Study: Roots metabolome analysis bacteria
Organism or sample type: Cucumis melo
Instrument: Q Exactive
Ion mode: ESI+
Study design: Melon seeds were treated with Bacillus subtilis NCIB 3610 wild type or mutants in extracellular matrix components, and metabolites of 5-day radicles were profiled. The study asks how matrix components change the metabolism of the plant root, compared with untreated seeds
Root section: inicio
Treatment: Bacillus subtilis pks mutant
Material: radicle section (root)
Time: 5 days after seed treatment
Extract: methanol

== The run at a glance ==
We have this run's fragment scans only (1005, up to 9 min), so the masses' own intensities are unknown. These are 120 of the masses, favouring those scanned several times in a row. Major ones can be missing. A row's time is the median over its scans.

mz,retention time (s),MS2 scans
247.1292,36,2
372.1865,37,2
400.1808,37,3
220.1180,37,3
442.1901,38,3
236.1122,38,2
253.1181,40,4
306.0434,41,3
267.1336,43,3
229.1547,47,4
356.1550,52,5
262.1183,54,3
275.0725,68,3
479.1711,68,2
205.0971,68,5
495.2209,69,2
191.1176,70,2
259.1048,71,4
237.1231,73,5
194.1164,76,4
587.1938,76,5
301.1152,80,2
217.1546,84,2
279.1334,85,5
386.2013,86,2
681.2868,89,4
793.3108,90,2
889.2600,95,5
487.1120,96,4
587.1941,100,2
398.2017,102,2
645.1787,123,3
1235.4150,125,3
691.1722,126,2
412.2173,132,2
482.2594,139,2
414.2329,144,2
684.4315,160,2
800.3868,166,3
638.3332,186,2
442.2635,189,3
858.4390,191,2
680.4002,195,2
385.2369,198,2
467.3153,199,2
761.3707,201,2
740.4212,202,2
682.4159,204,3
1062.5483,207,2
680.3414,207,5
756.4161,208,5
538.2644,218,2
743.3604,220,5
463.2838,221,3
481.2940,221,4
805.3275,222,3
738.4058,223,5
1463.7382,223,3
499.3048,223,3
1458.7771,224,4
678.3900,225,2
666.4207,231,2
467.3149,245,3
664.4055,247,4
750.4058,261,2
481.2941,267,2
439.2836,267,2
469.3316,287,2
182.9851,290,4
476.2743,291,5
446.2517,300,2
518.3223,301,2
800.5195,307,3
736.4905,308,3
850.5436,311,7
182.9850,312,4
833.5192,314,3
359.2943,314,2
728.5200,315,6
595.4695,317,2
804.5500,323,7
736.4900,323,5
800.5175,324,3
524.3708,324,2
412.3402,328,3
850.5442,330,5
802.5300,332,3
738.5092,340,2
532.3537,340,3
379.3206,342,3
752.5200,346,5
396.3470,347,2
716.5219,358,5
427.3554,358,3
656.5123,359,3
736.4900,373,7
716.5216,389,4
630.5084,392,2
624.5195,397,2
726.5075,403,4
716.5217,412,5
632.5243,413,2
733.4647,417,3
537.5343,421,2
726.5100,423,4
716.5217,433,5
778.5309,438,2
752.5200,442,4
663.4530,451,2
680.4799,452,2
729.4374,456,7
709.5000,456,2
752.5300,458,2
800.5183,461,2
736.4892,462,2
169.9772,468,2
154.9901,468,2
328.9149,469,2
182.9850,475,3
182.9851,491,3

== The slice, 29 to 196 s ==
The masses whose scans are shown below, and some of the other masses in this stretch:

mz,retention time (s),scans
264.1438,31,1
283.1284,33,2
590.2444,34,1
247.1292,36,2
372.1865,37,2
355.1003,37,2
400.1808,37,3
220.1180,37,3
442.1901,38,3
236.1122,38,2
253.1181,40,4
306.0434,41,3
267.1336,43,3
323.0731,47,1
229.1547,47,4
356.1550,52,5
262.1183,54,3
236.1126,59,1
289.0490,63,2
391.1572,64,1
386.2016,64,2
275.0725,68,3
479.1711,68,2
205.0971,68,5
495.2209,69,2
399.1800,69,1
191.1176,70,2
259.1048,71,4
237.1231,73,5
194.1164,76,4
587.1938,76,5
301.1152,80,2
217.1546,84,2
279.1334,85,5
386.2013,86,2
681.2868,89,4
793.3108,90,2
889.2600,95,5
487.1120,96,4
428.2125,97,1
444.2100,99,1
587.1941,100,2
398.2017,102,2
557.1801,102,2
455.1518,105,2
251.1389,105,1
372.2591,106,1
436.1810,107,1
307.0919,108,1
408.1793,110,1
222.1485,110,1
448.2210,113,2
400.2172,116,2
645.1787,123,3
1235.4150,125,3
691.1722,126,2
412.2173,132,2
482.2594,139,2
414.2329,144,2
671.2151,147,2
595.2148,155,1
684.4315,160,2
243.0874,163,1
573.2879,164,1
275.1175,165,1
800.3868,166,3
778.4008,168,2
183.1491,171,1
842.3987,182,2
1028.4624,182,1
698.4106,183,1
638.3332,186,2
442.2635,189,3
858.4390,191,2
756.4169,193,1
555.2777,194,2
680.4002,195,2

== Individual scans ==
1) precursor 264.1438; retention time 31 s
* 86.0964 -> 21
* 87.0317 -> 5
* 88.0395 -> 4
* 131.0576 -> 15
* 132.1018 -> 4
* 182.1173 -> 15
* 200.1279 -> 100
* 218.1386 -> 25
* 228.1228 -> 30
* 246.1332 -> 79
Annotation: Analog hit: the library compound | CC(C)CC(NC(C=O)C(O)C(O)C(O)CO)C(=O)O | [M+H]+ | delta -30.0106 | -CH2O. Formula C11H21NO6, [M+H]+. Treat the relationship as a lead only.
Peak assignments: 246.1332 C11H20NO5+ (H2O lost) | 228.1228 C11H18NO4+ (2 H2O lost) | 218.1386 C10H20NO4+ (CH2O2 lost) | 200.1279 C10H18NO3+ (CH2O2 + H2O lost) | 182.1173 C10H16NO2+ | 132.1018 C6H14NO2+ | 88.0395 C3H6NO2+ | 86.0964 C5H12N+

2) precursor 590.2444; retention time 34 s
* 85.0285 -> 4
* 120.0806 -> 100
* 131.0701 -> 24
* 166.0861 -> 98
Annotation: Ion formula C26H40NO14+; adduct and structure open. Estimated probability 0.99.
Peak assignments: 166.0861 C9H12NO2+ | 131.0701 C6H11O3+ | 120.0806 C8H10N+ | 85.0285 C4H5O2+

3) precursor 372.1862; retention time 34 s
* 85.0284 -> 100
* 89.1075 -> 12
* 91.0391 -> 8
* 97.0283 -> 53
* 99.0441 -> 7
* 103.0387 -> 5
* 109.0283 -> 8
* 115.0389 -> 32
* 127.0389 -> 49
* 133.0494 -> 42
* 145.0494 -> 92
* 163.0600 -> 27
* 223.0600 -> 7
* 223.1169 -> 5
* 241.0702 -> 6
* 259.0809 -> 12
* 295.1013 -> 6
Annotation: C14H30NO10+; most likely C14H26O10 as [M+NH4]+. No structure assigned. Estimated probability 0.94.
Candidates for C14H26O10 [M+NH4]+, with the chance of each: CCCOC1OC(COC2OCC(O)C(O)C2O)C(O)C(O)C1O 0.17 | CC(C)OC1OC(COC2OCC(O)C(O)C2O)C(O)C(O)C1O 0.04 | CC(C)OC1OC(COC2OCC(O)(CO)C2O)C(O)C(O)C1O 0.03 | something else 0.76
Peak assignments: 295.1013 C11H19O9+ | 259.0809 C11H15O7+ | 241.0702 C11H13O6+ | 223.1169 C9H19O6+ | 163.0600 C6H11O5+ | 145.0494 C6H9O4+ | 133.0494 C5H9O4+ | 127.0389 C6H7O3+ | 115.0389 C5H7O3+ | 109.0283 C6H5O2+ | 103.0387 C4H7O3+ | 99.0441 C5H7O2+ | 97.0283 C5H5O2+ | 91.0391 C3H7O3+ | 85.0284 C4H5O2+

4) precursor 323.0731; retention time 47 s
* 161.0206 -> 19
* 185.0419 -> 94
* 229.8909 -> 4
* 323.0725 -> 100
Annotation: C13H16NaO8+; most likely C13H16O8 as [M+Na]+. No structure assigned. Estimated probability 0.99.
Peak assignments: 323.0725 precursor | 185.0419 C6H10NaO5+ | 161.0206 C7H6NaO3+

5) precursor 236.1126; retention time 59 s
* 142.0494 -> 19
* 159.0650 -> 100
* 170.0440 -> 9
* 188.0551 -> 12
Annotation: triacetin, CC(=O)OCC(COC(C)=O)OC(C)=O; C9H14O6, [M+NH4]+. No standard was run. Estimated probability 0.96.
Candidates for C9H14O6 [M+NH4]+, with the chance of each: triacetin, CC(=O)OCC(COC(C)=O)OC(C)=O 0.96 | something else 0.04
Peak assignments: 188.0551 C7H10NO5+ | 170.0440 C7H8NO4+ | 159.0650 C7H11O4+ (C2H7NO2 lost)

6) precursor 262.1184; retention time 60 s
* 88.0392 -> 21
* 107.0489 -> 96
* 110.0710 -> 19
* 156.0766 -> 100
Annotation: C13H16N3O3+; most likely C13H15N3O3 as [M+H]+. No structure assigned. Estimated probability 0.99. Likely class: Carboxylic acids and derivatives.
Peak assignments: 156.0766 C6H10N3O2+ | 110.0710 C5H8N3+ | 107.0489 C7H7O+ | 88.0392 C3H6NO2+

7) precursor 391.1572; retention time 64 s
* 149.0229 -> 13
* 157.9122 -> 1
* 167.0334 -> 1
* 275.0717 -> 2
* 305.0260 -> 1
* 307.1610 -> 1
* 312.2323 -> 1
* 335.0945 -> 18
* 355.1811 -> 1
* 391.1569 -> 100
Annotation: C15H28NaO10+; most likely C15H28O10 as [M+Na]+. No structure assigned. Another ion of the same compound would help confirm this. Estimated probability 0.92.
Peak assignments: 391.1569 precursor | 335.0945 C11H20NaO10+ (C4H8 lost) | 167.0334 C8H7O4+ | 149.0229 C8H5O3+

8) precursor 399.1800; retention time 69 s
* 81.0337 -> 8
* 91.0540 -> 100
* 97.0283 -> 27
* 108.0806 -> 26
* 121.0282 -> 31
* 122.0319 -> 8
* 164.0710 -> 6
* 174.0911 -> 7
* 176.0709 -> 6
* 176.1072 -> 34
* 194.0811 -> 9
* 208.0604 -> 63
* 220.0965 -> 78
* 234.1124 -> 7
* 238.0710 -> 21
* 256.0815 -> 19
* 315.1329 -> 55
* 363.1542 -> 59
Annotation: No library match. No confident formula. By mass alone: 108.0806 C7H10N+, 97.0283 C5H5O2+, 91.0540 C7H7+, 81.0337 C5H5O+.

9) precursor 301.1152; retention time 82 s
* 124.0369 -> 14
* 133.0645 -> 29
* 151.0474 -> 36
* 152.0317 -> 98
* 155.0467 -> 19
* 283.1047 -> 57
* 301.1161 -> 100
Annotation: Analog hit: a known compound | COc1cc(CNC(CCC(N)=O)C(=O)O)cc(OC)c1O | [M+Na]+ | delta -34.0055 | -H2O2. Formula C14H18N2O4, [M+Na]+. Probably H2O2 fewer; the site is not known. The link is tentative.
Peak assignments: 301.1161 precursor | 283.1047 C14H16N2NaO3+ (H2O lost) | 155.0467 C9H8NaO+ | 152.0317 C5H7NNaO3+ | 151.0474 C5H8N2NaO2+ | 133.0645 C9H9O+ | 124.0369 C4H7NNaO2+

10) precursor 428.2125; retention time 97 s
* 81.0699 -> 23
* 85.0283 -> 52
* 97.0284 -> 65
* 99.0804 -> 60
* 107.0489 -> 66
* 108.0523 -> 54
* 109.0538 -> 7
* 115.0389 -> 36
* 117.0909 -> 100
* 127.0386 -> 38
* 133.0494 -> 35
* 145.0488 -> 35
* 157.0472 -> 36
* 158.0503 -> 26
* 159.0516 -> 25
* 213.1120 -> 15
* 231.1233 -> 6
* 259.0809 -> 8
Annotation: Ion formula C17H34NO11+; adduct and structure open. Estimated probability 0.99.
Peak assignments: 231.1233 C11H19O5+ | 213.1120 C11H17O4+ | 145.0488 C6H9O4+ | 133.0494 C5H9O4+ | 127.0386 C6H7O3+ | 117.0909 C6H13O2+ | 115.0389 C5H7O3+ | 107.0489 C7H7O+ | 99.0804 C6H11O+ | 97.0284 C5H5O2+ | 85.0283 C4H5O2+ | 81.0699 C6H9+

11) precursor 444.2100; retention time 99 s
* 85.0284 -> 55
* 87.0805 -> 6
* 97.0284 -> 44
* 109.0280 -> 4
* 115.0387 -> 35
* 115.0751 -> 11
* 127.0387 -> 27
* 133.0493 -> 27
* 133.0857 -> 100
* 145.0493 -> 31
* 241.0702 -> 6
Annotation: C17H34NO12+; most likely C17H30O12 as [M+NH4]+. No structure assigned. Estimated probability 0.99.
Peak assignments: 241.0702 C11H13O6+ | 145.0493 C6H9O4+ | 133.0857 C6H13O3+ | 133.0493 C5H9O4+ | 127.0387 C6H7O3+ | 115.0751 C6H11O2+ | 115.0387 C5H7O3+ | 109.0280 C6H5O2+ | 97.0284 C5H5O2+ | 87.0805 C5H11O+ | 85.0284 C4H5O2+

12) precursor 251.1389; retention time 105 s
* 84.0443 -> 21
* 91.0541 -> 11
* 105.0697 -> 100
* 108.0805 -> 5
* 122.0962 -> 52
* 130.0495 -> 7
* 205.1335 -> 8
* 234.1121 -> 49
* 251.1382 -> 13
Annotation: C13H19N2O3+; most likely C13H18N2O3 as [M+H]+. No structure assigned. Estimated probability 0.99.
Candidates for C13H18N2O3 [M+H]+, with the chance of each: 2-amino-5-oxo-5-(2-phenylethylamino)pentanoic acid, NC(CCC(=O)NCCc1ccccc1)C(=O)O (in silico) 0.23 | something else 0.77
Peak assignments: 251.1382 precursor | 234.1121 C13H16NO3+ (NH3 lost) | 205.1335 C12H17N2O+ (CH2O2 lost) | 130.0495 C5H8NO3+ | 122.0962 C8H12N+ | 108.0805 C7H10N+ | 105.0697 C8H9+ | 91.0541 C7H7+ | 84.0443 C4H6NO+

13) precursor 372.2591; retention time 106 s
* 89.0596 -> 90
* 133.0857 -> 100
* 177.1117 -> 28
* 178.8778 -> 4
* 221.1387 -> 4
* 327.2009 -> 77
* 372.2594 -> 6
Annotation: C16H38NO8+; most likely C16H34O8 as [M+NH4]+. No structure assigned. Estimated probability 0.94.
Candidates for C16H34O8 [M+NH4]+, with the chance of each: CCOCCOCCOCCOCCOCCOCCOCCO 0.20 | something else 0.80
Peak assignments: 372.2594 precursor | 327.2009 C14H31O8+ (C2H7N lost) | 177.1117 C8H17O4+ | 133.0857 C6H13O3+ | 89.0596 C4H9O2+

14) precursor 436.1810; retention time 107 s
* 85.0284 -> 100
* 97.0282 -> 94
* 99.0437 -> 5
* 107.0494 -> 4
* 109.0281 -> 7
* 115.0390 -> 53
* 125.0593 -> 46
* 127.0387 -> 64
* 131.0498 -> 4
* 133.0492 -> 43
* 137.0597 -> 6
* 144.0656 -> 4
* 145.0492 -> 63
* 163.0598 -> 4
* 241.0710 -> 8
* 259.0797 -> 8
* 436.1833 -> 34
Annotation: Level 3: related to the [M+NH4]+ ion of Palatinose, OCC1OC(OCC2OC(O)(CO)C(O)C2O)C(O)C(O)C1O, with +C6H4 (+76.0313 Da). So [M+NH4]+ of C18H26O11. The formula is firmer than the structure.
Peak assignments: 436.1833 precursor | 163.0598 C6H11O5+ | 145.0492 C6H9O4+ | 137.0597 C8H9O2+ | 131.0498 C9H7O+ | 127.0387 C6H7O3+ | 115.0390 C5H7O3+ | 109.0281 C6H5O2+ | 99.0437 C5H7O2+ | 97.0282 C5H5O2+ | 85.0284 C4H5O2+

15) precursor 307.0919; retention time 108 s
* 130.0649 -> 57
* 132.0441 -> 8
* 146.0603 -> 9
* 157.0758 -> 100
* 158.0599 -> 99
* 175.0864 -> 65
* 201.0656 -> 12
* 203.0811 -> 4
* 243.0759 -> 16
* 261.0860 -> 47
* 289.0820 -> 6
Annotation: C14H15N2O6+; most likely C14H14N2O6 as [M+H]+. No structure assigned. Estimated probability 0.98.
Peak assignments: 289.0820 C14H13N2O5+ (H2O lost) | 261.0860 C13H13N2O4+ (CH2O2 lost) | 243.0759 C13H11N2O3+ (CH2O2 + H2O lost) | 203.0811 C11H11N2O2+ | 201.0656 C11H9N2O2+ | 175.0864 C10H11N2O+ | 158.0599 C10H8NO+ | 157.0758 C10H9N2+ | 146.0603 C9H8NO+ | 132.0441 C8H6NO+ | 130.0649 C9H8N+

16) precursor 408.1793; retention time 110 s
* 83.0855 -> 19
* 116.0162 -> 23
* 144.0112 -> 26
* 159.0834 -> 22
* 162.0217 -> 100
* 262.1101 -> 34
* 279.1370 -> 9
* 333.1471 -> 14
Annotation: C16H30N3O7S+; most likely C16H29N3O7S as [M+H]+. No structure assigned. Estimated probability 1.00. Likely class: Carboxylic acids and derivatives.
Peak assignments: 333.1471 C14H25N2O5S+ (C2H5NO2 lost) | 279.1370 C11H23N2O4S+ | 262.1101 C11H20NO4S+ | 162.0217 C5H8NO3S+ | 159.0834 C8H15OS+ | 144.0112 C5H6NO2S+ | 116.0162 C4H6NOS+ | 83.0855 C6H11+

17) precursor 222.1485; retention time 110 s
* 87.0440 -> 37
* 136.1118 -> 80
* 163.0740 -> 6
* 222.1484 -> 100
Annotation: Ion formula C13H20NO2+; adduct and structure open. Estimated probability 0.99.
Peak assignments: 222.1484 precursor | 136.1118 C9H14N+ (C4H6O2 lost) | 87.0440 C4H7O2+

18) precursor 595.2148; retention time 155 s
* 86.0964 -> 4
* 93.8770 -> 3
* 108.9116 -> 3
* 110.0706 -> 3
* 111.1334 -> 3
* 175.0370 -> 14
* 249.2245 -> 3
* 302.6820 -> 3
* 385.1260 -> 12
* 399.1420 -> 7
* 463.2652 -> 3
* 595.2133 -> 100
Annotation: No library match. No confident formula. By mass alone: 110.0706 C5H8N3+, 86.0964 C5H12N+.

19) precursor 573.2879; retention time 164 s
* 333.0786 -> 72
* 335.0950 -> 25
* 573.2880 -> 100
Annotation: C26H46NaO12+; most likely C26H46O12 as [M+Na]+. No structure assigned. Estimated probability 0.99.
Peak assignments: 573.2880 precursor | 335.0950 C11H20NaO10+ | 333.0786 C11H18NaO10+

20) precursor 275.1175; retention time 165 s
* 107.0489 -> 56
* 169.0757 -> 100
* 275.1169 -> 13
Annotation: Ion formula C18H15N2O+; adduct and structure open. Estimated probability 0.99.
Peak assignments: 275.1169 precursor | 169.0757 C11H9N2+ | 107.0489 C7H7O+

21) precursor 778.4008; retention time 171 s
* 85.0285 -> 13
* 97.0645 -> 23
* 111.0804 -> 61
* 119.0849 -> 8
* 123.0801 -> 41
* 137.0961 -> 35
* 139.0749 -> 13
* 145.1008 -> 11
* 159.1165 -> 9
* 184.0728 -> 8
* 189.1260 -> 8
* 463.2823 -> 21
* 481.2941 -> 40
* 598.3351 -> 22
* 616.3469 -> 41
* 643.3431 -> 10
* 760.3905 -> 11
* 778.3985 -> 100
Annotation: Ion formula probably C40H60NO14+. Estimated probability 0.58.
Peak assignments: 778.3985 precursor | 760.3905 C40H58NO13+ (H2O lost) | 616.3469 C34H50NO9+ | 598.3351 C34H48NO8+ | 481.2941 C30H41O5+ | 463.2823 C30H39O4+ | 159.1165 C12H15+ | 145.1008 C11H13+ | 139.0749 C8H11O2+ | 137.0961 C9H13O+ | 123.0801 C8H11O+ | 119.0849 C9H11+ | 111.0804 C7H11O+ | 97.0645 C6H9O+ | 85.0285 C4H5O2+

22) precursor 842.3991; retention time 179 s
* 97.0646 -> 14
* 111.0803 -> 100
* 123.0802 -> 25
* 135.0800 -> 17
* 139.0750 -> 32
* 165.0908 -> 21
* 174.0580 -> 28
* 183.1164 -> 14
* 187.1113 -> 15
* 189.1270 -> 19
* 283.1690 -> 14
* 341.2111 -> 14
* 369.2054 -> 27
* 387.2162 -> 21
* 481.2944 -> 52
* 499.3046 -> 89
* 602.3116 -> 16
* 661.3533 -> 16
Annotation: Ion formula probably C41H64NO15S+. Estimated probability 0.69.
Peak assignments: 661.3533 C40H53O6S+ | 602.3116 C33H48NO7S+ | 499.3046 C30H43O6+ | 481.2944 C30H41O5+ | 387.2162 C23H31O5+ | 369.2054 C23H29O4+ | 341.2111 C22H29O3+ | 283.1690 C19H23O2+ | 189.1270 C13H17O+ | 187.1113 C13H15O+ | 183.1164 C14H15+ | 174.0580 C7H12NO2S+ | 165.0908 C10H13O2+ | 139.0750 C8H11O2+ | 135.0800 C9H11O+ | 123.0802 C8H11O+ | 111.0803 C7H11O+ | 97.0646 C6H9O+

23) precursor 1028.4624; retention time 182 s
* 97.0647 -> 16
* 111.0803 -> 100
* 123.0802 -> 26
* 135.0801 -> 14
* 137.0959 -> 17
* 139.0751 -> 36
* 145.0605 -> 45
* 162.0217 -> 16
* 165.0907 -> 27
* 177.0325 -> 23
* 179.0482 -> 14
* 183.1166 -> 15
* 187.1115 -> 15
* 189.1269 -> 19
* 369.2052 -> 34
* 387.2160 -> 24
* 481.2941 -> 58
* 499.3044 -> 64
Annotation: C48H74N3O19S+; most likely C48H73N3O19S as [M+H]+. No structure assigned. Estimated probability 0.73. Likely class: Steroids and steroid derivatives.
Peak assignments: 189.1269 C13H17O+ | 187.1115 C13H15O+ | 183.1166 C14H15+ | 165.0907 C10H13O2+ | 162.0217 C5H8NO3S+ | 145.0605 C5H9N2O3+ | 139.0751 C8H11O2+ | 137.0959 C9H13O+ | 135.0801 C9H11O+ | 123.0802 C8H11O+ | 111.0803 C7H11O+ | 97.0647 C6H9O+

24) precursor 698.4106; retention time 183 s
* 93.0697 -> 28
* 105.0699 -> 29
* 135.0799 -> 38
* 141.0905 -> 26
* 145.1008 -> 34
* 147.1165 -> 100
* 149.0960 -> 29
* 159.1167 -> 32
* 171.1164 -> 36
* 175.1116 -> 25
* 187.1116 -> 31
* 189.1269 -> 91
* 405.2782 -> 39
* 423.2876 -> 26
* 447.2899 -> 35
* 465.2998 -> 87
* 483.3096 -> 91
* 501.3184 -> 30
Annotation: [M+NH4]+ of C36H56O12; a weak lead is CC(C)(O)CCC(=O)C(C)(O)C1C(O)CC2(C)C3CC=C4C(CC(OC5OC(CO)C(O)C(O)C5O)C(=O)C4(C)C)C3(C)C(=O)CC12C or something close to it. Estimated probability 0.51.
Candidates for C36H56O12 [M+NH4]+, with the chance of each: CC(C)(O)CCC(=O)C(C)(O)C1C(O)CC2(C)C3CC=C4C(CC(OC5OC(CO)C(O)C(O)C5O)C(=O)C4(C)C)C3(C)C(=O)CC12C 0.12 | CC1(C)C(=O)C(OC2OC(CO)C(O)C(O)C2O)CC2C1=CCC1C2(C)C(=O)CC2(C)C(C3(C)OC(C(C)(C)O)CC3O)C(O)CC12C 0.03 | something else 0.85
Peak assignments: 501.3184 C30H45O6+ | 189.1269 C13H17O+ | 187.1116 C13H15O+ | 175.1116 C12H15O+ | 171.1164 C13H15+ | 159.1167 C12H15+ | 149.0960 C10H13O+ | 147.1165 C11H15+ | 145.1008 C11H13+ | 141.0905 C8H13O2+ | 135.0799 C9H11O+ | 105.0699 C8H9+ | 93.0697 C7H9+

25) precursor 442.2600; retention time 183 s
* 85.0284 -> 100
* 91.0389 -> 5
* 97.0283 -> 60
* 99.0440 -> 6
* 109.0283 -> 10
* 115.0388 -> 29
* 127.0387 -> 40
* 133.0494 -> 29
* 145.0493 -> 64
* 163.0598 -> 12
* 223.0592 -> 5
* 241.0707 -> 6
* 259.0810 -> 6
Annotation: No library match. Candidate ion formulas, none certain: C26H36NO5+ 0.19; C23H40NO5S+ 0.14. By mass alone: 127.0387 C6H7O3+, 115.0388 C5H7O3+, 109.0283 C6H5O2+, 99.0440 C5H7O2+, 97.0283 C5H5O2+, 91.0389 C3H7O3+, 85.0284 C4H5O2+.

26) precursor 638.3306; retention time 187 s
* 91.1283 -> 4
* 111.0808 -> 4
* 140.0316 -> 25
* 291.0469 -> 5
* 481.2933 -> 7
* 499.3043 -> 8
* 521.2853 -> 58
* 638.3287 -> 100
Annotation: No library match. Candidate ion formulas, none certain: C29H53NO12P+ 0.23; C34H49NNaO9+ 0.15. By mass alone: 111.0808 C7H11O+.

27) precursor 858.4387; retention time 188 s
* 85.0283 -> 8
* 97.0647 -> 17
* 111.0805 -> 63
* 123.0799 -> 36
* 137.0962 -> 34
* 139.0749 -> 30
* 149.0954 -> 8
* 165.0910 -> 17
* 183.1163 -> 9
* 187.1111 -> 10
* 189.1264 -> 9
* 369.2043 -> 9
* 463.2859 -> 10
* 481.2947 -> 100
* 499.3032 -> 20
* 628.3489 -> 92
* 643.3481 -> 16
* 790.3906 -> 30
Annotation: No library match. No confident formula. By mass alone: 137.0962 C9H13O+, 111.0805 C7H11O+, 97.0647 C6H9O+, 85.0283 C4H5O2+.

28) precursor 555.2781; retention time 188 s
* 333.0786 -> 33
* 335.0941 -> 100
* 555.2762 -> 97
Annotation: C26H44NaO11+; most likely C26H44O11 as [M+Na]+. No structure assigned. Estimated probability 0.87.
Peak assignments: 555.2762 precursor | 335.0941 C11H20NaO10+ | 333.0786 C11H18NaO10+

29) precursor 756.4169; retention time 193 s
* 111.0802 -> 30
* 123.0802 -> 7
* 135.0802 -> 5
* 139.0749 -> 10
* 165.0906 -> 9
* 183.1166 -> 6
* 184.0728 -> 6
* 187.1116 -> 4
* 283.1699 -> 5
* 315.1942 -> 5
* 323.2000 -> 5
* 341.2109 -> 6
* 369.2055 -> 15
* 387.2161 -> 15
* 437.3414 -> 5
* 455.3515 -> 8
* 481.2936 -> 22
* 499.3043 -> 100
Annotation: C38H62NO14+; most likely C38H58O14 as [M+NH4]+. No structure assigned. Estimated probability 0.72.
Candidates for C38H58O14 [M+NH4]+, with the chance of each: CC(=O)OC(C)(C)C=CC(=O)C(C)(O)C1C(O)CC2(C)C3C(O)C=C4C(CC(OC5OC(CO)C(O)C(O)C5O)C(O)C4(C)C)C3(C)C(=O)CC12C (in silico) 0.10 | something else 0.90
Peak assignments: 499.3043 C30H43O6+ | 455.3515 C30H47O3+ | 437.3414 C30H45O2+ | 387.2161 C23H31O5+ | 369.2055 C23H29O4+ | 341.2109 C22H29O3+ | 323.2000 C22H27O2+ | 315.1942 C20H27O3+ | 283.1699 C19H23O2+ | 187.1116 C13H15O+ | 183.1166 C14H15+ | 165.0906 C10H13O2+ | 139.0749 C8H11O2+ | 135.0802 C9H11O+ | 123.0802 C8H11O+ | 111.0802 C7H11O+

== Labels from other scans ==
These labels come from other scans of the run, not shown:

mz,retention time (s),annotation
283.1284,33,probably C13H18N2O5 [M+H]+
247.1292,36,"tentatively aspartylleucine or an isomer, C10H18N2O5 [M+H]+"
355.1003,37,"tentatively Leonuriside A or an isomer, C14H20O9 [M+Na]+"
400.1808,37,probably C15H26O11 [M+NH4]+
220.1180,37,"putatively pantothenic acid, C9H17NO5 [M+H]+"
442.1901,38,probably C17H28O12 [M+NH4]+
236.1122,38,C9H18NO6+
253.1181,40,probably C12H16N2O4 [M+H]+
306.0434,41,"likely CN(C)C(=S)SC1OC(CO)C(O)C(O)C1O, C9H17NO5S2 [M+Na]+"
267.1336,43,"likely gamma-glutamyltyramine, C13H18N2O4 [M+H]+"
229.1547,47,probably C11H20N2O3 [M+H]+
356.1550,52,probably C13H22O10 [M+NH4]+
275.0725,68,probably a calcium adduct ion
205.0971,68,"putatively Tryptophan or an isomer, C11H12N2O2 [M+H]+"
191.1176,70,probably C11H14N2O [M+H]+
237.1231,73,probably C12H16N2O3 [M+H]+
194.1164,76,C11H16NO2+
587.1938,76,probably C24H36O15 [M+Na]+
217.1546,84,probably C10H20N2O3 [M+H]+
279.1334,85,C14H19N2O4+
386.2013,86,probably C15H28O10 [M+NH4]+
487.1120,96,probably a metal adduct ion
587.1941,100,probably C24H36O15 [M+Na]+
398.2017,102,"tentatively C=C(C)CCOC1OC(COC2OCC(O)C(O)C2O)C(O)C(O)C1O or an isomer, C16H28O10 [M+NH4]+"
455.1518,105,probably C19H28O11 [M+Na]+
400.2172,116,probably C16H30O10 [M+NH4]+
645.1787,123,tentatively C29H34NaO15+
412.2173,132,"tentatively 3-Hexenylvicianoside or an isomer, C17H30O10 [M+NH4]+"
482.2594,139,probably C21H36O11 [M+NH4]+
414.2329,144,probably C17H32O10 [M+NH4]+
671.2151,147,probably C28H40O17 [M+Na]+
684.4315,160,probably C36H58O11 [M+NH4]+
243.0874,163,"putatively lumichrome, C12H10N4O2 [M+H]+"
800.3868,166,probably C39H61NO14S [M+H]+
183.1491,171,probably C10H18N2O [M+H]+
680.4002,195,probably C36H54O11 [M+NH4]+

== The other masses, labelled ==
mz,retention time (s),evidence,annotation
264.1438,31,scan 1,probably C11H21NO6 [M+H]+
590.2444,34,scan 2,C26H40NO14+
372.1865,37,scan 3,probably C14H26O10 [M+NH4]+
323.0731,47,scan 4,probably C13H16O8 [M+Na]+
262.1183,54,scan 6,probably C13H15N3O3 [M+H]+
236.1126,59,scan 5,"triacetin, C9H14O6 [M+NH4]+"
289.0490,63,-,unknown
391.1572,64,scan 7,probably C15H28O10 [M+Na]+
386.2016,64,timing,probably [M+NH4]+ of the molecule that gives 391.1572 (C15H28O10)
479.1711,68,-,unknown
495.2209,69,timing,probably [2M+Na]+ of the molecule that gives 237.1231 (C12H16N2O3)
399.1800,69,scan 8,unknown
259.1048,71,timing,probably [M+Na]+ of the molecule that gives 237.1231 (C12H16N2O3)
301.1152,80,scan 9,probably C14H18N2O4 [M+Na]+
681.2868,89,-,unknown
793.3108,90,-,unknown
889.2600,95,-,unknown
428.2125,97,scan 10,C17H34NO11+
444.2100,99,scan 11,probably C17H30O12 [M+NH4]+
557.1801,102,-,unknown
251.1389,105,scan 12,probably C13H18N2O3 [M+H]+
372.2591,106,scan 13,probably C16H34O8 [M+NH4]+
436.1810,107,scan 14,probably C18H26O11 [M+NH4]+
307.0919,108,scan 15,probably C14H14N2O6 [M+H]+
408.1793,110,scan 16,probably C16H29N3O7S [M+H]+
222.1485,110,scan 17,C13H20NO2+
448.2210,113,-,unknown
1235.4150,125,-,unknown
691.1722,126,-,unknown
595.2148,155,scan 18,unknown
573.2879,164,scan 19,probably C26H46O12 [M+Na]+
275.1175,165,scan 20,C18H15N2O+
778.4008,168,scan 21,tentatively C40H60NO14+
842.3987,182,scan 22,tentatively C41H64NO15S+
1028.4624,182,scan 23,probably C48H73N3O19S [M+H]+
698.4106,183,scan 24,"tentatively CC(C)(O)CCC(=O)C(C)(O)C1C(O)CC2(C)C3CC=C4C(CC(OC5OC(CO)C(O)C(O)C5O)C(=O)C4(C)C)C3(C)C(=O)CC12C or an isomer, C36H56O12 [M+NH4]+"
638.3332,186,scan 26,unknown
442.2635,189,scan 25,unknown
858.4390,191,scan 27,unknown
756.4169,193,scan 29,probably C38H58O14 [M+NH4]+
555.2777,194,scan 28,probably C26H44O11 [M+Na]+

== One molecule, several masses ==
- At 64 s, 2 masses probably come from one molecule, C15H28O10: 391.1572 [M+Na]+ and 386.2016 [M+NH4]+.
- At 73 s, 3 masses probably come from one molecule, C12H16N2O3: 237.1231 [M+H]+, 259.1048 [M+Na]+ and 495.2209 [2M+Na]+.